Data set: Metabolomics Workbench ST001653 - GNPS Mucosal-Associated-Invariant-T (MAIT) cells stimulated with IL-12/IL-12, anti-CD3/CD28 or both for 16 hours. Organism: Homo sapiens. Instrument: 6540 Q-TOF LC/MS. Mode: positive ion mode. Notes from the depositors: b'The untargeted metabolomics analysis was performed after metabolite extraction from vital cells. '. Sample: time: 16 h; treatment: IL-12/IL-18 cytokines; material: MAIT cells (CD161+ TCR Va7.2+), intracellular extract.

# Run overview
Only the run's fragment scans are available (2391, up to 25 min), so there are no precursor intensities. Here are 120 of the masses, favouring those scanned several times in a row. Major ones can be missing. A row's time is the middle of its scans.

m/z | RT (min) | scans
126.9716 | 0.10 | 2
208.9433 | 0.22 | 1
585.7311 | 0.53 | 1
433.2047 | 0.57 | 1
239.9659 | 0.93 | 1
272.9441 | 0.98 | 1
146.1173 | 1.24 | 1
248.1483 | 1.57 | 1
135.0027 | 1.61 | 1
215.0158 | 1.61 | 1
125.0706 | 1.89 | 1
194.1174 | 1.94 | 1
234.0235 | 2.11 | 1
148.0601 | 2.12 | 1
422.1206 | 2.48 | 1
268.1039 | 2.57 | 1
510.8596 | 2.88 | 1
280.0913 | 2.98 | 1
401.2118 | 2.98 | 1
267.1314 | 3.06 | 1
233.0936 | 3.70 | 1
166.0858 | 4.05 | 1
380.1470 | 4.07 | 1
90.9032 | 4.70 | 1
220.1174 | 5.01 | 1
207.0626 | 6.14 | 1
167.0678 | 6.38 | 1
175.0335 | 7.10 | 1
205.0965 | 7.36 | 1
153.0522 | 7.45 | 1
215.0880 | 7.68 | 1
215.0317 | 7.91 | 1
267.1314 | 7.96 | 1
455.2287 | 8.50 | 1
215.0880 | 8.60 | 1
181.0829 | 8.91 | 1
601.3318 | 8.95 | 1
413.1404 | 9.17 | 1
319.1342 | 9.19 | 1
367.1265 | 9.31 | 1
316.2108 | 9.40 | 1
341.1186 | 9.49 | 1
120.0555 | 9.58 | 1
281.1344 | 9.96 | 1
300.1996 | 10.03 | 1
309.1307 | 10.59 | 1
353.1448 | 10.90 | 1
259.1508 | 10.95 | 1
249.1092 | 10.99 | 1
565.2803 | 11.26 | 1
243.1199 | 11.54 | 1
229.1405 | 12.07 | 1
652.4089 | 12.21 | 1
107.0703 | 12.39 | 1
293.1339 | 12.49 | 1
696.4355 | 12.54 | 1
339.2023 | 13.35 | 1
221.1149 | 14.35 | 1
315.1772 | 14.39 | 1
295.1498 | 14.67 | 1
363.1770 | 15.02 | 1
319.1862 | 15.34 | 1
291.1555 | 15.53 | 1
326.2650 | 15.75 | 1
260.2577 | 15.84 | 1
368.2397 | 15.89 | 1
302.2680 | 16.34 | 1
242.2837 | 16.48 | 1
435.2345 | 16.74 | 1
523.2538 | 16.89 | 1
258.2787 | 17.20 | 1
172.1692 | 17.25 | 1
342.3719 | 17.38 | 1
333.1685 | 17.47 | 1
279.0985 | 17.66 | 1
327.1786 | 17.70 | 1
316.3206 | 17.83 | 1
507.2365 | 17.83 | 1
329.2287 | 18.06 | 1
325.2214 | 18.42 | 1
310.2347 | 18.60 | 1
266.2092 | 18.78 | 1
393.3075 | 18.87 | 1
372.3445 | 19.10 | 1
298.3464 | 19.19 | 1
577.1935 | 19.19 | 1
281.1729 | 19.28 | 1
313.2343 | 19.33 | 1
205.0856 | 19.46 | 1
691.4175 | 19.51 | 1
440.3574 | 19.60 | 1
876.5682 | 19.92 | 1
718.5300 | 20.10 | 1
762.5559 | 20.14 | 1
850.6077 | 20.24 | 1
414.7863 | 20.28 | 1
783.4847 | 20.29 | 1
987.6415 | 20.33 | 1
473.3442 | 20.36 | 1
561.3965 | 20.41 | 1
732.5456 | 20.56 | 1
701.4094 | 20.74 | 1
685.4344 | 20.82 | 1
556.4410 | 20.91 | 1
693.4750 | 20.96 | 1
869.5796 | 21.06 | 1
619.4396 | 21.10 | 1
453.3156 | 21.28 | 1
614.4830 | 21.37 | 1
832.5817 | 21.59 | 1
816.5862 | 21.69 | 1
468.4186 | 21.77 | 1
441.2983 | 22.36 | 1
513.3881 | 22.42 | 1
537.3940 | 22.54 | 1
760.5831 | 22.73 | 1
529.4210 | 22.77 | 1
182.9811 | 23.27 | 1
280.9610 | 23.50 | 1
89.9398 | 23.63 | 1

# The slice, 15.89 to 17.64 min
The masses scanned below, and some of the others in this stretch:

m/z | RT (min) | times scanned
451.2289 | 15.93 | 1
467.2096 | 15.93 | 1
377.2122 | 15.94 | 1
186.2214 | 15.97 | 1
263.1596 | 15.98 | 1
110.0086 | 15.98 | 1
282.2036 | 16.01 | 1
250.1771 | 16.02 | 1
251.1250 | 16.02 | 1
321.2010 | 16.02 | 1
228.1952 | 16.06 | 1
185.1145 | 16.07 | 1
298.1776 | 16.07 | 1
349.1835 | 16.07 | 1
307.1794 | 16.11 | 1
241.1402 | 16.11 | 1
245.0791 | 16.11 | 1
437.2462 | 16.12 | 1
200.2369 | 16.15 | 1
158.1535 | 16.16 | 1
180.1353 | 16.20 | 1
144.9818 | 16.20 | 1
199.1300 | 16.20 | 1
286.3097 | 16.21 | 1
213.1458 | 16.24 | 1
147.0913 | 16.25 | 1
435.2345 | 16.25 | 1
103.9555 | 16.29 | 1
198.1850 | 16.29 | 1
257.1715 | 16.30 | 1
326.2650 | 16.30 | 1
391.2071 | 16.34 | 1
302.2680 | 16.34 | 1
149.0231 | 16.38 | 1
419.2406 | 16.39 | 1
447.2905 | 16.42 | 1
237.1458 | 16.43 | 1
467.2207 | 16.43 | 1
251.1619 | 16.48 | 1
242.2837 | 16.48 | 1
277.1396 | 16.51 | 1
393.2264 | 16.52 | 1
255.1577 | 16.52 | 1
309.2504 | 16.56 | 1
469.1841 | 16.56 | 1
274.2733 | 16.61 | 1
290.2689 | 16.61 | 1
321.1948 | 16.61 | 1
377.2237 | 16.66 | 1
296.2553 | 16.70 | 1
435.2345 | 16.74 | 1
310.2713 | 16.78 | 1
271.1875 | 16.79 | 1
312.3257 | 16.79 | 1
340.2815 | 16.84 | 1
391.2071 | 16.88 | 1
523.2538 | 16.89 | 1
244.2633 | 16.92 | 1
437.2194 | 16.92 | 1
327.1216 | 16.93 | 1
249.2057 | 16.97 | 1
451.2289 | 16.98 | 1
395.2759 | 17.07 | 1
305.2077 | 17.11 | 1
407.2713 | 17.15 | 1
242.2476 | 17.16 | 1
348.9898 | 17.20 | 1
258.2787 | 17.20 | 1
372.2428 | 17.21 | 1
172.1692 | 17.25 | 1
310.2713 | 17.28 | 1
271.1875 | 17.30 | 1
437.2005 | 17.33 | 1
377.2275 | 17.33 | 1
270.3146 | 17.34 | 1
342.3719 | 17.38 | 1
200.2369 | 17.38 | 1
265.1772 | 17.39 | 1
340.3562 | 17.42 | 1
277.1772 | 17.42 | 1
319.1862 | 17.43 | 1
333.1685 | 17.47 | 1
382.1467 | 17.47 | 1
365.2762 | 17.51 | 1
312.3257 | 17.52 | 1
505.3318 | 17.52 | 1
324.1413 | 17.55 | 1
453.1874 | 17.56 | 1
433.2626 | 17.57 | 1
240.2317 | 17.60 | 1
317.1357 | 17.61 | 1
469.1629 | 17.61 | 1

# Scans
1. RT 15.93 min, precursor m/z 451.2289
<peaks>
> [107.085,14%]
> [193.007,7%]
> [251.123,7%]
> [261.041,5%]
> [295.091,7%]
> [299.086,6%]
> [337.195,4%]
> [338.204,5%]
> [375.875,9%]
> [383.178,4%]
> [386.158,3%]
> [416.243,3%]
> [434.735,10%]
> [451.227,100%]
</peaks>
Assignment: By mass alone: 107.085 C8H11+.

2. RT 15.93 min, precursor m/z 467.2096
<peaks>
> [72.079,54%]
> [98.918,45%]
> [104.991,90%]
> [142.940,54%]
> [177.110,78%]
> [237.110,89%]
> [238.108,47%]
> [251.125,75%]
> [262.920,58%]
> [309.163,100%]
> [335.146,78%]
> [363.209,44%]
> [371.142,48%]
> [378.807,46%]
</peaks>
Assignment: No annotation.

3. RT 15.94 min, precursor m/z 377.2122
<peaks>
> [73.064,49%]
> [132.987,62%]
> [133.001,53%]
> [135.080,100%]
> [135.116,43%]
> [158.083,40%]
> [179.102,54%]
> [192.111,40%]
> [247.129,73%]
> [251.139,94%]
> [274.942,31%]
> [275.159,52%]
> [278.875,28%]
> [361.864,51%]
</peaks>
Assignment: By mass alone: 135.116 C10H15+.

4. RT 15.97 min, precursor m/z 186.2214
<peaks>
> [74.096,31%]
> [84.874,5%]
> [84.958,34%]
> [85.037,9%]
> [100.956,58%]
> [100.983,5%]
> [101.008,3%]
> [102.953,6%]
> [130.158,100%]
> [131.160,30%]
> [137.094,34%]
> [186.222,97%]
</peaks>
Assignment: Ion formula C12H28N+; adduct and structure open.

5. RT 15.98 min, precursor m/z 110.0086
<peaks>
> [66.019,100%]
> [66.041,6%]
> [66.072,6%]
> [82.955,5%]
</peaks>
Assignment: Ion formula CH4NO5+; adduct and structure open. Likely class: Carboxylic acids and derivatives.

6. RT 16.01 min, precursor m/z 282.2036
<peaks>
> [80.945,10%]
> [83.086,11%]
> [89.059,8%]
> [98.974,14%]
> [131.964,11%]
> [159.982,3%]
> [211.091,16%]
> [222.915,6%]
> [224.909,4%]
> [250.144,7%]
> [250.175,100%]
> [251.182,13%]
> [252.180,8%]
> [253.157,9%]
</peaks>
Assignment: By mass alone: 89.059 C4H9O2+, 83.086 C6H11+.

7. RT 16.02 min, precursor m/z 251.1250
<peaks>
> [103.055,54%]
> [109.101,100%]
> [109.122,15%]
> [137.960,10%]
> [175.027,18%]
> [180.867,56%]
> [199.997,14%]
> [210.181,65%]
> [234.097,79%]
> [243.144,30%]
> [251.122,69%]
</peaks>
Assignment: By mass alone: 109.101 C8H13+.

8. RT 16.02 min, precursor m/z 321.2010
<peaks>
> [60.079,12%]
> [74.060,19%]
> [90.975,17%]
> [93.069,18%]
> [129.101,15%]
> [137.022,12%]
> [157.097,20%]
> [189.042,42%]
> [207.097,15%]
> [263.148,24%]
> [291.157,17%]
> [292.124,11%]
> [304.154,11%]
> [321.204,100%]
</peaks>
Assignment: By mass alone: 93.069 C7H9+, 74.060 C3H8NO+.

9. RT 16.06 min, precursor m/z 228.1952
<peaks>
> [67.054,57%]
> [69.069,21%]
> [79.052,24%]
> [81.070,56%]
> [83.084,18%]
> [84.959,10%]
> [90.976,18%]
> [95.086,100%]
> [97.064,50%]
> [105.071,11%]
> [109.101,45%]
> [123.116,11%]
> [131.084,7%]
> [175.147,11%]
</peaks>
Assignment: Ion formula C13H26NO2+; adduct and structure open.
Peak assignments: 67.054: C5H7+ (C8H19NO2 lost); 81.070: C6H9+ (C7H17NO2 lost); 95.086: C7H11+ (C6H15NO2 lost); 97.064: C6H9O+ (C7H17NO lost); 109.101: C8H13+ (C5H13NO2 lost); 123.116: C9H15+ (C4H11NO2 lost); 175.147: C13H19+ (2 H2O + NH3 lost)

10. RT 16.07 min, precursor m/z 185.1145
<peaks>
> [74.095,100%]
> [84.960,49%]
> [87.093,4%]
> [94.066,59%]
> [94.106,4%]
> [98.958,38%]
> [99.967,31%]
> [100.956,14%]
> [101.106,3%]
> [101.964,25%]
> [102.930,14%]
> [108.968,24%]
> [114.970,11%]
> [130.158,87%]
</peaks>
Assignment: Not annotated.

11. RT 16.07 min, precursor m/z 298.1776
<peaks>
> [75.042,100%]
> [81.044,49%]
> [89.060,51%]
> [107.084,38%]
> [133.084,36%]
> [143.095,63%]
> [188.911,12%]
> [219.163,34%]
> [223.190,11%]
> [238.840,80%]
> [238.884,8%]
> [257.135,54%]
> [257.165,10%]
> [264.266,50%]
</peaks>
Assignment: By mass alone: 89.060 C4H9O2+, 81.044 C4H5N2+.

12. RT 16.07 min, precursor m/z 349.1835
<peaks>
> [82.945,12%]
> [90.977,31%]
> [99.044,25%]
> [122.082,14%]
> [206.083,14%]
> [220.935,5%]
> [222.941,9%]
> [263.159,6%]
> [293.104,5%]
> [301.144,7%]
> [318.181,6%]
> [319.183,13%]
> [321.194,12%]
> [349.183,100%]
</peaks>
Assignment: By mass alone: 122.082 C4H12NO3+.

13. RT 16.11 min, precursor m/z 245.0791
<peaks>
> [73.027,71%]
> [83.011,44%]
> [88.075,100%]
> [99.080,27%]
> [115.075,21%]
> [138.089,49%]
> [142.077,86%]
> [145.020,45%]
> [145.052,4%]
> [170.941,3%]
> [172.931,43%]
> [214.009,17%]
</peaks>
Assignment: By mass alone: 88.075 C4H10NO+, 73.027 C3H5O2+.

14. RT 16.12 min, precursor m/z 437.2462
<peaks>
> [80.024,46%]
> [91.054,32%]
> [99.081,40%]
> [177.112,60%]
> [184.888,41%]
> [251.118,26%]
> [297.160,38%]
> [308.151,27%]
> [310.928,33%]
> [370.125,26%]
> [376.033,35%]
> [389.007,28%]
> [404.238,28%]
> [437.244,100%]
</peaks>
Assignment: By mass alone: 99.081 C6H11O+, 91.054 C7H7+, 80.024 C3H2N3+.

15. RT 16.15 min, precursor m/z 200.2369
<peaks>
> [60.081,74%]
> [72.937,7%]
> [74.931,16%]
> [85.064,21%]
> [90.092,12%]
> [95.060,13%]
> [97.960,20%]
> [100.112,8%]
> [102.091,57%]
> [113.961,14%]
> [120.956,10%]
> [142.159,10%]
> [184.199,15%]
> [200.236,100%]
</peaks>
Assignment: Ion formula C13H30N+; adduct and structure open.

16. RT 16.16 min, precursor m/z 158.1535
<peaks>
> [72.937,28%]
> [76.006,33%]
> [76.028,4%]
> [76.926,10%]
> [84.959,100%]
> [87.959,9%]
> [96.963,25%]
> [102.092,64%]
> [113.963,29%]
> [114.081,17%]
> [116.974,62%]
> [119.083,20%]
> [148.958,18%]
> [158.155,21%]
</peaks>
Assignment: Best ion formula, uncertain: C9H20NO+. A better scan would help confirm this. Some main peaks are unassigned, so the spectrum may be mixed.

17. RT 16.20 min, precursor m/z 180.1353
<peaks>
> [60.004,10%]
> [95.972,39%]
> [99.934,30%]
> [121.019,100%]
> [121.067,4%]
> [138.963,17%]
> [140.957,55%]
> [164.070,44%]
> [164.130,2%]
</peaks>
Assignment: Best ion formula, uncertain: C9H19NNaO+. Another ion of the same compound would help confirm this. Some main peaks are unassigned, so the spectrum may be mixed.

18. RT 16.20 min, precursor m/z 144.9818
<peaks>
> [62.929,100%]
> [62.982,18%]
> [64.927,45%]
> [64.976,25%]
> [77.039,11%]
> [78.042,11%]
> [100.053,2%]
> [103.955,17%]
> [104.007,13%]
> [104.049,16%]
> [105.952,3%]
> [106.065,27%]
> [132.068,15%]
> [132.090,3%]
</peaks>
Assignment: Likely inorganic or metal-containing ion.

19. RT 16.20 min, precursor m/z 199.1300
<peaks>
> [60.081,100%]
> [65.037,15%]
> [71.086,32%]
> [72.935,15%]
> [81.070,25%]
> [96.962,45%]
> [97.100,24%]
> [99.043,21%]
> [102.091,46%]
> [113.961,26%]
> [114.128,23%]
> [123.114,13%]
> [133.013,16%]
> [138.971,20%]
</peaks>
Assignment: By mass alone: 71.086 C5H11+, 60.081 C3H10N+.

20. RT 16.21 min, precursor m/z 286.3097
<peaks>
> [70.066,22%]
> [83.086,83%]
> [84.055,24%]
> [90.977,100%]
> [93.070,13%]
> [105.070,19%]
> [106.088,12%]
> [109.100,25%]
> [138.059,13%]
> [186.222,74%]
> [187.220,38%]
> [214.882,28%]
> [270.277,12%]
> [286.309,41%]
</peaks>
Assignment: By mass alone: 84.055 C3H6N3+, 83.086 C6H11+, 70.066 C4H8N+.

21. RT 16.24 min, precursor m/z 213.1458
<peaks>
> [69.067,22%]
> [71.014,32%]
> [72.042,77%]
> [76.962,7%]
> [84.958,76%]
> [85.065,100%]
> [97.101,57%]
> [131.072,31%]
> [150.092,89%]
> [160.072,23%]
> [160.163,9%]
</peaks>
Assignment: Not annotated.

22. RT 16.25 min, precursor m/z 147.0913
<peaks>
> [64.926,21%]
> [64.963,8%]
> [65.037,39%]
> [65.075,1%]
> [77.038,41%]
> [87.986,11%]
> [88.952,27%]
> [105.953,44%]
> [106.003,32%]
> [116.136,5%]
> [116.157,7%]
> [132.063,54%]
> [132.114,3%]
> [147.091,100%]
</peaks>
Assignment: Best ion formula, uncertain: C9H11N2+. Some main peaks are unassigned, so the spectrum may be mixed.

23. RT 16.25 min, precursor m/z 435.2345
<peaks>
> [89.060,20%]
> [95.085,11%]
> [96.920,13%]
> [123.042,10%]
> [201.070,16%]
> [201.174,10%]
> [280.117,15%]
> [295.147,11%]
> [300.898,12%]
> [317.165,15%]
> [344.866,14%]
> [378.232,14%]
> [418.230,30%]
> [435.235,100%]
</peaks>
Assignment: Best ion formula, uncertain: C22H36NaO7+.

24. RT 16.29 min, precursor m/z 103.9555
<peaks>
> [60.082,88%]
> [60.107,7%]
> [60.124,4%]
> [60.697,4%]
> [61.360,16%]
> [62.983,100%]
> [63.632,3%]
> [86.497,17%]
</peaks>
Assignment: Likely inorganic or metal-containing ion. A better scan would help confirm this.

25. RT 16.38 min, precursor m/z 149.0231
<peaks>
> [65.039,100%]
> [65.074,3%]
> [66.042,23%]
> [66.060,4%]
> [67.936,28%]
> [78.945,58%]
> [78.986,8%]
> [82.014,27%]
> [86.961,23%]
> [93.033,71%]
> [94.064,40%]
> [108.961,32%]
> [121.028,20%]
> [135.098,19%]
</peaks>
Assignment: Ion formula C8H5O3+; adduct and structure open. Some main peaks are unassigned, so the spectrum may be mixed.

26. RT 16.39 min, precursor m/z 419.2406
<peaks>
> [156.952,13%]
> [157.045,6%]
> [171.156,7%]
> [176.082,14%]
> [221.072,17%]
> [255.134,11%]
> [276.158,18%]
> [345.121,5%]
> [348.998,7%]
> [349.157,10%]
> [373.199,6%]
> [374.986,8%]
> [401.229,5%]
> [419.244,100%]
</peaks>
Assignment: Mass differences fit H2O to 401.229, C2H6O to 373.199.

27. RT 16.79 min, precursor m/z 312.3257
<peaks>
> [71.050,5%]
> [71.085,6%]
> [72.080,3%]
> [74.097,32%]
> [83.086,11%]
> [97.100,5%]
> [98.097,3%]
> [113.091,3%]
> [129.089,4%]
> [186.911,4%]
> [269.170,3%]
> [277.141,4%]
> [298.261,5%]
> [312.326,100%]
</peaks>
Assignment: Ion C20H42NO+, likely [M+H]+ of C20H41NO; structure open.
Peak assignments: 71.085: C5H11+; 74.097: C4H12N+; 83.086: C6H11+; 97.100: C7H13+; 98.097: C6H12N+; 312.326: C20H42NO+ (precursor)
Possible structures for C20H41NO [M+H]+ (probability): 15% N,N-diethylhexadecanamide, CCCCCCCCCCCCCCCC(=O)N(CC)CC; 85% something else

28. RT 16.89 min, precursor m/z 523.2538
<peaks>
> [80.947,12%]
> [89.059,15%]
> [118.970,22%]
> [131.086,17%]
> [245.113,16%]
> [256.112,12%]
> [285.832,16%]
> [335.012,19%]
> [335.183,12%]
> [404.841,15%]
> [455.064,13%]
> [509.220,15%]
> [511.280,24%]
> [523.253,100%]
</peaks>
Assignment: By mass alone: 131.086 C10H11+, 89.059 C4H9O2+.

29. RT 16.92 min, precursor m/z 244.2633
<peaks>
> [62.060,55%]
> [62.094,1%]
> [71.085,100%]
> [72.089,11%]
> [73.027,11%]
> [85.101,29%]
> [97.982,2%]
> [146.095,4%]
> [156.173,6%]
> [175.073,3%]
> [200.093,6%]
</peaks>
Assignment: Ion C15H34NO+, likely [M+H]+ of C15H33NO; structure open.
Peak assignments: 62.060: C2H8NO+ (C13H26 lost); 71.085: C5H11+ (C10H23NO lost); 85.101: C6H13+ (C9H21NO lost)
Possible structures for C15H33NO [M+H]+ (probability): 21% 2-(tridecan-2-ylamino)ethanol, CCCCCCCCCCCC(C)NCCO; 7% 1-(tridecan-2-ylamino)ethanol, CCCCCCCCCCCC(C)NC(C)O; 72% something else

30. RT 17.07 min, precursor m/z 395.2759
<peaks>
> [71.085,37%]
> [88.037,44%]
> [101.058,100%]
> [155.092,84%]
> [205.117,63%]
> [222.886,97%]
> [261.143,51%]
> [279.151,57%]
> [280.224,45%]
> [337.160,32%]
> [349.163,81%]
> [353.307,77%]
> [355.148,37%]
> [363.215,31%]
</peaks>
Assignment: By mass alone: 155.092 C6H11N4O+, 71.085 C5H11+.

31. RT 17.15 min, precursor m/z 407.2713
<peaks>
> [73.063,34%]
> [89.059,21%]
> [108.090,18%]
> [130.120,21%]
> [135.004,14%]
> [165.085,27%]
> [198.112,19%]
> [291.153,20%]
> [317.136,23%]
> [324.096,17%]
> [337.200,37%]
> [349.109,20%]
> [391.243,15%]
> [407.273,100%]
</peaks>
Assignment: By mass alone: 89.059 C4H9O2+.

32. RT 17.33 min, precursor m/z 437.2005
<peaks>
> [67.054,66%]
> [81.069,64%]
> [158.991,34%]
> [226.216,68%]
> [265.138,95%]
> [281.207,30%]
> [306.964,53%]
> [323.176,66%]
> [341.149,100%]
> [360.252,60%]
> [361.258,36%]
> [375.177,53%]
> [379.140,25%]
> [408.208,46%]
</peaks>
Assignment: By mass alone: 81.069 C6H9+, 67.054 C5H7+.

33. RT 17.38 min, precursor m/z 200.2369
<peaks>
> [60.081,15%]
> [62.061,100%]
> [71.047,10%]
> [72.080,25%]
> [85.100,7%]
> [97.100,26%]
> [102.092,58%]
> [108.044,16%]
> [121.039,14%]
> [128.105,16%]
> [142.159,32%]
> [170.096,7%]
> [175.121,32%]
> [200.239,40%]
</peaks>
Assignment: Best ion formula, uncertain: C13H30N+. Some main peaks are unassigned, so the spectrum may be mixed.

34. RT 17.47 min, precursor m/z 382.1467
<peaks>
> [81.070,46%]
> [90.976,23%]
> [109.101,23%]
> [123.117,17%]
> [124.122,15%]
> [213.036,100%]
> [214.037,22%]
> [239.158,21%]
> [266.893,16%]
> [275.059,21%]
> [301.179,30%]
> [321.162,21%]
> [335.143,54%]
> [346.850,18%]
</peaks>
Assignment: By mass alone: 123.117 C9H15+, 109.101 C8H13+, 81.070 C6H9+.

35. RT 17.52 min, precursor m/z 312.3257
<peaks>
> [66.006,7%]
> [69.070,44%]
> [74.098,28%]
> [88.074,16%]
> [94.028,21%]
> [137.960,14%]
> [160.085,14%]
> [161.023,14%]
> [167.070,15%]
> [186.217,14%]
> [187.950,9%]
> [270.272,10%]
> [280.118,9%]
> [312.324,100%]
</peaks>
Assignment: Best ion formula, uncertain: C20H42NO+.

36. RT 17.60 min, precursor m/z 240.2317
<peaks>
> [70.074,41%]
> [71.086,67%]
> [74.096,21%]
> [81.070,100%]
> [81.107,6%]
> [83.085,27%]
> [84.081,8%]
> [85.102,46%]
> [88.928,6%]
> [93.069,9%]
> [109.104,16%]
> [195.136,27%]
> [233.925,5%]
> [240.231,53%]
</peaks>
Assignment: Ion formula C15H30NO+; adduct and structure open.
Peak assignments: 71.086: C5H11+ (C10H19NO lost); 74.096: C4H12N+ (C11H18O lost); 81.070: C6H9+ (C9H21NO lost); 83.085: C6H11+ (C9H19NO lost); 84.081: C5H10N+ (C10H20O lost); 93.069: C7H9+; 240.231: C15H30NO+ (precursor)

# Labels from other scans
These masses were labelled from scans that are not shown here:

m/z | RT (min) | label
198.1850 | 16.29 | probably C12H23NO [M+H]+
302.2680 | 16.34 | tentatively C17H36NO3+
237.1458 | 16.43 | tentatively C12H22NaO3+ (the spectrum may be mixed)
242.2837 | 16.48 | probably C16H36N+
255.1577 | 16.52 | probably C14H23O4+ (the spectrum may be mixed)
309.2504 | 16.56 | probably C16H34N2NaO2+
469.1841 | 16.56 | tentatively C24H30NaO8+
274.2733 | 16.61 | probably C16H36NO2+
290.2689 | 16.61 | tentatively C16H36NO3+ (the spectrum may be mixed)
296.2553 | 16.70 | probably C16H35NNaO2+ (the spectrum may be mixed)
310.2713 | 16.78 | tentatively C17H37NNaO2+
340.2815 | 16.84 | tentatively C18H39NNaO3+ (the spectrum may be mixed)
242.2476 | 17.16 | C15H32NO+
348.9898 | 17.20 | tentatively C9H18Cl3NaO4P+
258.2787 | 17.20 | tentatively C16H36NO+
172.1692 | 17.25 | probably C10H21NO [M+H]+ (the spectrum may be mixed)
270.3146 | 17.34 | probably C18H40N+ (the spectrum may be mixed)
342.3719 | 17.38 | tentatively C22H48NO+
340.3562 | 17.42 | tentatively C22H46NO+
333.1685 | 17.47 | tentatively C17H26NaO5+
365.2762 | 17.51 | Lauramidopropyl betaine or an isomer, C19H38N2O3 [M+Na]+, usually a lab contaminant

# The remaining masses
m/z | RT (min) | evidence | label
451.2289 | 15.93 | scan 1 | unknown
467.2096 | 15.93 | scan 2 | unknown
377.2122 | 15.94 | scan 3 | unknown
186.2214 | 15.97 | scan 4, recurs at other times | probably C12H28N+ (perhaps background, or a peak's tail)
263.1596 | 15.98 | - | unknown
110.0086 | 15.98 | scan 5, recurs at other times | CH4NO5+ (perhaps background, or a peak's tail)
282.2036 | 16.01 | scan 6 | unknown
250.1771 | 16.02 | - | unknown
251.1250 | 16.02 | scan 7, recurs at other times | unknown (perhaps background, or a peak's tail)
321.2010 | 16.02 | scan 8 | unknown
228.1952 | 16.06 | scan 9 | C13H26NO2+
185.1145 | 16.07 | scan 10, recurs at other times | unknown (perhaps background, or a peak's tail)
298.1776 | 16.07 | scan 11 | unknown
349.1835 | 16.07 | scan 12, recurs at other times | unknown (perhaps background, or a peak's tail)
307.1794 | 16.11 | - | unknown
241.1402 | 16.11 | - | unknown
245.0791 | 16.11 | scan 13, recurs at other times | unknown (perhaps background, or a peak's tail)
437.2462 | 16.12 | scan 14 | unknown
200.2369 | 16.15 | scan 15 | probably C13H30N+
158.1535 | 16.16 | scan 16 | tentatively C9H20NO+ (the spectrum may be mixed)
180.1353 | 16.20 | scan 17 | tentatively C9H19NNaO+ (the spectrum may be mixed)
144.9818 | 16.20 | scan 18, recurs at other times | probably an inorganic or metal-containing ion (perhaps background, or a peak's tail)
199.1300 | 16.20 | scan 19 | unknown
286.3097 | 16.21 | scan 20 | unknown
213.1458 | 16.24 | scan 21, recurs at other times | unknown (perhaps background, or a peak's tail)
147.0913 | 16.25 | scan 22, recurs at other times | tentatively C9H11N2+ (the spectrum may be mixed) (perhaps background, or a peak's tail)
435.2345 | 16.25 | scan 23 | tentatively C22H36NaO7+
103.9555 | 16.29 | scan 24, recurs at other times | probably an inorganic or metal-containing ion (perhaps background, or a peak's tail)
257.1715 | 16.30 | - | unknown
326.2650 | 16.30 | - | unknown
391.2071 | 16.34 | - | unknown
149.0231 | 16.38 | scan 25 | probably C8H5O3+ (the spectrum may be mixed)
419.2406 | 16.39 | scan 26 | unknown
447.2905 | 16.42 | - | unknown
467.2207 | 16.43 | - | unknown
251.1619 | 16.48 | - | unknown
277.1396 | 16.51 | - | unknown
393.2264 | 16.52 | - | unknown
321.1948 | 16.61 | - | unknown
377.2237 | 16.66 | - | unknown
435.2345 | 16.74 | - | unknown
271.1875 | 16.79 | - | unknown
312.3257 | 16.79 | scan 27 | probably C20H41NO [M+H]+
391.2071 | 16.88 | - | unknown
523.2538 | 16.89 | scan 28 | unknown
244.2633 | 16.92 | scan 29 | probably C15H33NO [M+H]+
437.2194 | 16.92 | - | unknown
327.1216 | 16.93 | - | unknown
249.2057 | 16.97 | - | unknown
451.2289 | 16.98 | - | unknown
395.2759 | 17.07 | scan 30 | unknown
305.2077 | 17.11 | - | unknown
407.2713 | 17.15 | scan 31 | unknown
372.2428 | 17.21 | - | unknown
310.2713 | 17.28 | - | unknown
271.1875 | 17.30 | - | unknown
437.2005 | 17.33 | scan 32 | unknown
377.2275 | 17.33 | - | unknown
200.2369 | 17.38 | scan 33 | tentatively C13H30N+ (the spectrum may be mixed)
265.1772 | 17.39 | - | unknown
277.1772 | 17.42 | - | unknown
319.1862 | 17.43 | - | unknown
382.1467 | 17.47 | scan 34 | unknown
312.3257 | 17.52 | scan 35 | tentatively C20H42NO+
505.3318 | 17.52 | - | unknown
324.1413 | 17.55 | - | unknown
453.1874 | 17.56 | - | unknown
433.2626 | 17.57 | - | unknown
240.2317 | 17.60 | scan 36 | C15H30NO+
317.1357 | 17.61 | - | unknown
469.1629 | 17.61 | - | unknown